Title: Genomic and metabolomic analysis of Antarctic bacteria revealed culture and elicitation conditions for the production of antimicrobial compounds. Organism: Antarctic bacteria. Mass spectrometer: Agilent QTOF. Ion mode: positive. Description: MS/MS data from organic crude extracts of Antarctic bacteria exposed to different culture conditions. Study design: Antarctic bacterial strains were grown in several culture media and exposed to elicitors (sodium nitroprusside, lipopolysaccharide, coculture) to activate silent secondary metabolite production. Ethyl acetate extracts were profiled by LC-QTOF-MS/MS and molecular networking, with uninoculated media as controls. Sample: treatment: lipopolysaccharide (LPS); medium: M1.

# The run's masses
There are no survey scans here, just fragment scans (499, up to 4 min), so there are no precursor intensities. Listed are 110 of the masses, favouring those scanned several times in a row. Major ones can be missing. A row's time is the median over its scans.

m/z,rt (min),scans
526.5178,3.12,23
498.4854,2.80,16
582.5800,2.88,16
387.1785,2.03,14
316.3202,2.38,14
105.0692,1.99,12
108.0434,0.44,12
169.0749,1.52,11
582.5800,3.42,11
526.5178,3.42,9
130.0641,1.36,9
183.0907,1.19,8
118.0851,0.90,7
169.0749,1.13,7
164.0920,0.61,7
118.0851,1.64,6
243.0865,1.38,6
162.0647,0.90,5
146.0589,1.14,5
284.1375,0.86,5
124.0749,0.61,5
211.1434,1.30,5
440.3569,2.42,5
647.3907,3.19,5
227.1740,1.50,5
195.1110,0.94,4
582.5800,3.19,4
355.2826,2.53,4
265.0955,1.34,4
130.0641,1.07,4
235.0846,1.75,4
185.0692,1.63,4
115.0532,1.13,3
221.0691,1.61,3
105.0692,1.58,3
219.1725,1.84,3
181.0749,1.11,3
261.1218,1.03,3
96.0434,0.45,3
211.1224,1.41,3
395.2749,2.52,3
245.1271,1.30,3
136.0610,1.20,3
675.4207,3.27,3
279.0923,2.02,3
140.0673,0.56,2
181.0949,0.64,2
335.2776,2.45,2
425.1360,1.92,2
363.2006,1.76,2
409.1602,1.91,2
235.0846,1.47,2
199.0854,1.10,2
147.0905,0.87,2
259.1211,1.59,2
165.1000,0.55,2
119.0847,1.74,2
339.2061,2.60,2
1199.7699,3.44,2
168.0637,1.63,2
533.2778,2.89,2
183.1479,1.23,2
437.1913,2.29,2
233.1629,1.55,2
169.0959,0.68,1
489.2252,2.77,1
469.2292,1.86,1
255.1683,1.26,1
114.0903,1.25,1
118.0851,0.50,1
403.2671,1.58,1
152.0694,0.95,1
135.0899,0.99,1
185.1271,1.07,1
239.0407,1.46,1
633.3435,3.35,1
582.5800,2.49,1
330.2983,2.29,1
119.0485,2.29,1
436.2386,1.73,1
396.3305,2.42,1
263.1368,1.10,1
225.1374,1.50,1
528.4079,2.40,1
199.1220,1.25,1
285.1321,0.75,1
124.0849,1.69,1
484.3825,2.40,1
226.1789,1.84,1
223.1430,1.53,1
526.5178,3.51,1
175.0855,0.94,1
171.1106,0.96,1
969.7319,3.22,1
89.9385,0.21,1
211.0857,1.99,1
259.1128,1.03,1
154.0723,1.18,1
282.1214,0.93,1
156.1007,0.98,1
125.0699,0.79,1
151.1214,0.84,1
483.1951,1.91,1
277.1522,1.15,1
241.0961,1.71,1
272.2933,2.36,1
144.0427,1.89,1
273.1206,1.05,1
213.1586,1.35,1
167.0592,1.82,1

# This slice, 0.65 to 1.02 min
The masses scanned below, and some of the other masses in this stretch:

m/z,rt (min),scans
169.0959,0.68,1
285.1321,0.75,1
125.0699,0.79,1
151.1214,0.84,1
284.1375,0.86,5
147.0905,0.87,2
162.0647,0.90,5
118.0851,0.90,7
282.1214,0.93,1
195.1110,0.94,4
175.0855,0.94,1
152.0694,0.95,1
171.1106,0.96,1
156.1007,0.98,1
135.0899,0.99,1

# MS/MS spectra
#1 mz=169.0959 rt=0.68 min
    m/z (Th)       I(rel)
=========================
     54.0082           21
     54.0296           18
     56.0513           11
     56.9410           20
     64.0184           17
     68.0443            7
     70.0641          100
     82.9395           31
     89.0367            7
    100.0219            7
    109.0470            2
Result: Ion formula probably C8H13N2O2+. Confidence 0.52.
Fragment ions: 64.0184: C4H2N+ | 70.0641: C4H8N+ | 89.0367: C7H5+

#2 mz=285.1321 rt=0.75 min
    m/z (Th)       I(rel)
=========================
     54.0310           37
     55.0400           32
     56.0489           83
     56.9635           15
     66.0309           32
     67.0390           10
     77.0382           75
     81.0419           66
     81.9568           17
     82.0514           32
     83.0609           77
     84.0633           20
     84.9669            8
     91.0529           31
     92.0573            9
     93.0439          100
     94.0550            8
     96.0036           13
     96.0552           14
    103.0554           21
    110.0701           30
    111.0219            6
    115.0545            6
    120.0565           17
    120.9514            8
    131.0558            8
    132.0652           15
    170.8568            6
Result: Low-mass fragments fit 132.0652 C5H10NO3+, 115.0545 C9H7+, 83.0609 C4H7N2+, 56.0489 C3H6N+.

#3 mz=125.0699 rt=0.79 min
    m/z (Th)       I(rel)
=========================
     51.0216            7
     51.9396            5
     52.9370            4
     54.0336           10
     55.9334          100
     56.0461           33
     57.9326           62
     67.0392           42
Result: Ion formula probably C6H9N2O+. A better scan would help confirm this. Much of the strong signal is not assigned to this ion.

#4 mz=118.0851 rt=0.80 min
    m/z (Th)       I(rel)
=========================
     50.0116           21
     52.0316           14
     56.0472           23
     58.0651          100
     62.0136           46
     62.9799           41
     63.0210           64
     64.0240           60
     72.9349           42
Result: Ion formula C5H12NO2+; adduct and structure open. Much of the strong signal is not assigned to this ion.

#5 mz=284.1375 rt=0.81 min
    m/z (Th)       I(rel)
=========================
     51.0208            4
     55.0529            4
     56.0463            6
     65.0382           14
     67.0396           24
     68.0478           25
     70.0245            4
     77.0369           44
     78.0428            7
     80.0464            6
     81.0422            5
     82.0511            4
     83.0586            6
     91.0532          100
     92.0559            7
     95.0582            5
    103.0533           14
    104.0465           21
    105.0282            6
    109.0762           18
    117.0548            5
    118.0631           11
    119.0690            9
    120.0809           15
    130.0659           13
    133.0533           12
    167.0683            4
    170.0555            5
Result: C16H18N3O2+; most likely C16H17N3O2 as [M+H]+. No structure assigned. Confidence 0.79.
Fragment ions: 55.0529: C4H7+ | 65.0382: C5H5+ | 68.0478: C4H6N+ | 77.0369: C6H5+ | 83.0586: C4H7N2+ | 91.0532: C7H7+ | 103.0533: C8H7+ | 109.0762: C6H9N2+ | 118.0631: C8H8N+ | 120.0809: C8H10N+ | 130.0659: C9H8N+

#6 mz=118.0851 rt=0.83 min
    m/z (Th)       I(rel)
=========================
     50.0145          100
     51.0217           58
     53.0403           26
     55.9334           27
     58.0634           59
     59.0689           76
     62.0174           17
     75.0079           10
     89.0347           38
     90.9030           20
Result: Ion formula probably C5H12NO2+. Confidence 0.84.
Fragment ions: 51.0217: C4H3+ | 58.0634: C3H8N+

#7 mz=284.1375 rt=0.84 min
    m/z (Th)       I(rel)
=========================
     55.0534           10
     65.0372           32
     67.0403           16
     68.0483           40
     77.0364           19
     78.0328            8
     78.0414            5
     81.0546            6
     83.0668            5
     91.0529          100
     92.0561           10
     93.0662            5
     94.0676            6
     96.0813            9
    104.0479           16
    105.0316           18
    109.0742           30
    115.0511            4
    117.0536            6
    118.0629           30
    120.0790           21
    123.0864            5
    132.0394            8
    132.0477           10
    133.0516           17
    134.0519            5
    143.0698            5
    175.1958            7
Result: C16H18N3O2+; most likely C16H17N3O2 as [M+H]+. No structure assigned. Confidence 0.78.
Fragment ions: 55.0534: C4H7+ | 65.0372: C5H5+ | 68.0483: C4H6N+ | 78.0328: C5H4N+ | 91.0529: C7H7+ | 93.0662: C2H9N2O2+ | 96.0813: C6H10N+ | 104.0479: C7H6N+ | 109.0742: C6H9N2+ | 115.0511: C4H7N2O2+ | 120.0790: C8H10N+

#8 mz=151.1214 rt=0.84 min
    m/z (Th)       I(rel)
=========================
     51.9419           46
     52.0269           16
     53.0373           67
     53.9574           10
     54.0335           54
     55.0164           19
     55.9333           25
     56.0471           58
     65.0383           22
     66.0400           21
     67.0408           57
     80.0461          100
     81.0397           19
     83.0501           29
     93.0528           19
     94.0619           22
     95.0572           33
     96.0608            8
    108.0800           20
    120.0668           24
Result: Ion formula probably C9H15N2+. A better scan would help confirm this. Much of the strong signal is not assigned to this ion.

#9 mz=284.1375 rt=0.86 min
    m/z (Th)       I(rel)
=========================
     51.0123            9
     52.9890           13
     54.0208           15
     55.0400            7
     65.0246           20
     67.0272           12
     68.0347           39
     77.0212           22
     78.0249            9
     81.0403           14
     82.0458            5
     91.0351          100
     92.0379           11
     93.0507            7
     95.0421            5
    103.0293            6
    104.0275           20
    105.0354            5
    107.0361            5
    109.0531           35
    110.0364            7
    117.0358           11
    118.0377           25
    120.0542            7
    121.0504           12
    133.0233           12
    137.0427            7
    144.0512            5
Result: Ion formula C16H18N3O2+; adduct and structure open. A better scan would help confirm this. Much of the strong signal is not assigned to this ion.

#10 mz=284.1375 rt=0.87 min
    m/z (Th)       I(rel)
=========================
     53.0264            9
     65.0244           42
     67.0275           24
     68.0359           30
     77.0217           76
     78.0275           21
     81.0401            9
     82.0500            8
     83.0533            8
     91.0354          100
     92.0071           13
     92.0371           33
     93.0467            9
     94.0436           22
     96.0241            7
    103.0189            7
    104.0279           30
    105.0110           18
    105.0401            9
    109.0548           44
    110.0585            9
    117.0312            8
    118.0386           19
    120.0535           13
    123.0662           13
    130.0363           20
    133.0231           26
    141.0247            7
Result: Ion formula C16H18N3O2+; adduct and structure open. A better scan would help confirm this. Much of the strong signal is not assigned to this ion.

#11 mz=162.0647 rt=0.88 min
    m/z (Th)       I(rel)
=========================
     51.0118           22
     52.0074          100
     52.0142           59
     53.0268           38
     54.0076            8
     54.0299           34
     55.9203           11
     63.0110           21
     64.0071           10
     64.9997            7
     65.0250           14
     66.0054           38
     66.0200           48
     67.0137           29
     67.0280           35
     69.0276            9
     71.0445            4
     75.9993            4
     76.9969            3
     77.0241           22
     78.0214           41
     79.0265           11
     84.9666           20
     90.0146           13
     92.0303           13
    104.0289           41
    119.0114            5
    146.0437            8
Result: Ion formula C8H8N3O+; adduct and structure open. A better scan would help confirm this. Much of the strong signal is not assigned to this ion.

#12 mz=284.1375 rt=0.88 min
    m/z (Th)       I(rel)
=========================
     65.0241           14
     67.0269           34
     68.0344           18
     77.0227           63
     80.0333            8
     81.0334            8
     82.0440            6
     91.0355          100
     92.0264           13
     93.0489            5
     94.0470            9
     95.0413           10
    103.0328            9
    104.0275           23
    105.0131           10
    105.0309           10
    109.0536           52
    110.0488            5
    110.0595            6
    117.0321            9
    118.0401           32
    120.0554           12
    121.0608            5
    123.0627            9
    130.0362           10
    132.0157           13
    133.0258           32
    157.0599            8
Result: Ion formula C16H18N3O2+; adduct and structure open. A better scan would help confirm this. Much of the strong signal is not assigned to this ion.

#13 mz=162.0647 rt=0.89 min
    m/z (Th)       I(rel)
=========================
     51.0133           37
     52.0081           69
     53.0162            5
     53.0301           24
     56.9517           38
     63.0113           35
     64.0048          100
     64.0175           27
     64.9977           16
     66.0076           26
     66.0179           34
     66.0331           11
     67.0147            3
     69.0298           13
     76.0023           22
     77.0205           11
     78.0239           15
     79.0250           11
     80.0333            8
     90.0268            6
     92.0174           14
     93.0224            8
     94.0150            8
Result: Ion formula C8H8N3O+; adduct and structure open. A better scan would help confirm this. Much of the strong signal is not assigned to this ion.

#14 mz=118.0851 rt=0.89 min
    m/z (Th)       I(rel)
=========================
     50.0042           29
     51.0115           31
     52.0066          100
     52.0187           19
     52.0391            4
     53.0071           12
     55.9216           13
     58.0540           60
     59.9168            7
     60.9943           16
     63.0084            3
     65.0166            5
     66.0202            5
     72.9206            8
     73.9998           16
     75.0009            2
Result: Ion formula probably C5H12NO2+. A better scan would help confirm this. Much of the strong signal is not assigned to this ion.

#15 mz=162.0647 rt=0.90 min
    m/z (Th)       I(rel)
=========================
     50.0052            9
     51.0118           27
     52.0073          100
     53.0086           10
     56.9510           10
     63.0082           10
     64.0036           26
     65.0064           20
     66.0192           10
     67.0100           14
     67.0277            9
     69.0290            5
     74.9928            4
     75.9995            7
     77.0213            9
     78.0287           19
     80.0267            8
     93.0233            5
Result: Ion formula C8H8N3O+; adduct and structure open. A better scan would help confirm this. Much of the strong signal is not assigned to this ion.

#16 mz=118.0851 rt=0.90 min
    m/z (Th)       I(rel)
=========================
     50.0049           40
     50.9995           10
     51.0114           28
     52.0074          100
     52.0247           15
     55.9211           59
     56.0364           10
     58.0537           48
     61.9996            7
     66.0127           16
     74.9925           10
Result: Ion formula probably C5H12NO2+. A better scan would help confirm this. Much of the strong signal is not assigned to this ion.

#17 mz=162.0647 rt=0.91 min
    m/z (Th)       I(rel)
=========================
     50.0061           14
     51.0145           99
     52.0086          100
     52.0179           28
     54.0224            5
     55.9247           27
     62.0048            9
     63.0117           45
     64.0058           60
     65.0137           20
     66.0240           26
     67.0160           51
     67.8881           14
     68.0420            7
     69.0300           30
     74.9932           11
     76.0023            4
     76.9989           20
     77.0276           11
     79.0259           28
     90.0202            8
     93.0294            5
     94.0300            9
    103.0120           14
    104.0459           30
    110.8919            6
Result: Ion formula C8H8N3O+; adduct and structure open. A better scan would help confirm this. Much of the strong signal is not assigned to this ion.

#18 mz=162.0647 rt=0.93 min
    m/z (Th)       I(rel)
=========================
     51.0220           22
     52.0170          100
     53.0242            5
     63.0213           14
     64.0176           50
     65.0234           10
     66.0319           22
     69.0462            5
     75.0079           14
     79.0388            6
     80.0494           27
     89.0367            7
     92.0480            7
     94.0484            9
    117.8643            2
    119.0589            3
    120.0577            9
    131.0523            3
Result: C8H8N3O+; most likely C8H7N3O as [M+H]+. No structure assigned. A better scan would help confirm this. Confidence 0.88.
Fragment ions: 51.0220: C4H3+ | 52.0170: C3H2N+ | 63.0213: C5H3+ | 64.0176: C4H2N+ | 80.0494: C5H6N+ | 89.0367: C7H5+ | 92.0480: C6H6N+

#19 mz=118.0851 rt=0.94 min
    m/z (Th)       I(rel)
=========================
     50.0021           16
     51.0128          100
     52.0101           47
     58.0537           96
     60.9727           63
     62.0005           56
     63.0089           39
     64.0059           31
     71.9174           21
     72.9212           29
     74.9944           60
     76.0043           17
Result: Ion formula probably C5H12NO2+. A better scan would help confirm this. Much of the strong signal is not assigned to this ion.

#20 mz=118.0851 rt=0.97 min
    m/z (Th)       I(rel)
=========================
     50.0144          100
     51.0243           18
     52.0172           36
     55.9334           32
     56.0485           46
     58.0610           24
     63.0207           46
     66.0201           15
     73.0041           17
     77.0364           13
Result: Ion formula C5H12NO2+; adduct and structure open. Confidence 0.98. Likely class: Carboxylic acids and derivatives. A better scan would help confirm this.
Fragment ions: 51.0243: C4H3+ | 52.0172: C3H2N+ | 56.0485: C3H6N+

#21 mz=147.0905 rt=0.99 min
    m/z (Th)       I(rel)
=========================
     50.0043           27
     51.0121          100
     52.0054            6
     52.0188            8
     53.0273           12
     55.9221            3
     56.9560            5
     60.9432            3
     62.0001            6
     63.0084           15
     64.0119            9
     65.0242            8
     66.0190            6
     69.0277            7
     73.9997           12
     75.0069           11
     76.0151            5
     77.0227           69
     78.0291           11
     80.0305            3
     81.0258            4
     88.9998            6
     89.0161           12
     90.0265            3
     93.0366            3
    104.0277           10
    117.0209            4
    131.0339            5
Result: Ion formula C9H11N2+; adduct and structure open. This ion alone may not settle the call. Much of the strong signal is not assigned to this ion.

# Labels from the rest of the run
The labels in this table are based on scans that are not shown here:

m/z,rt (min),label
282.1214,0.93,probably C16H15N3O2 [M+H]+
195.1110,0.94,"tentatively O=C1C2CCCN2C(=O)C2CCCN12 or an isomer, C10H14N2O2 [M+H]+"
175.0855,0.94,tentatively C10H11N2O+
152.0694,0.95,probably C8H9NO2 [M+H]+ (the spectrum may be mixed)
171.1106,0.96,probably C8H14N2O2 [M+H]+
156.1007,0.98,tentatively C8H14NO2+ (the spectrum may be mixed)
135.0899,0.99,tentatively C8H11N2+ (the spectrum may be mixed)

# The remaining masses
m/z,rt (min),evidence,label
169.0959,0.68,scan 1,tentatively C8H13N2O2+
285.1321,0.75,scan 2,unlabelled
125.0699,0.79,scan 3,tentatively C6H9N2O+ (the spectrum may be mixed)
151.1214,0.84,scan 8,tentatively C9H15N2+ (the spectrum may be mixed)
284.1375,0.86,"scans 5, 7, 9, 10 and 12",probably C16H17N3O2 [M+H]+
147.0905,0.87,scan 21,probably C9H11N2+ (the spectrum may be mixed)
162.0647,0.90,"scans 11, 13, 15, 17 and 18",probably C8H7N3O [M+H]+
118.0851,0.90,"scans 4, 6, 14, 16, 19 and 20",probably C5H12NO2+ (the spectrum may be mixed)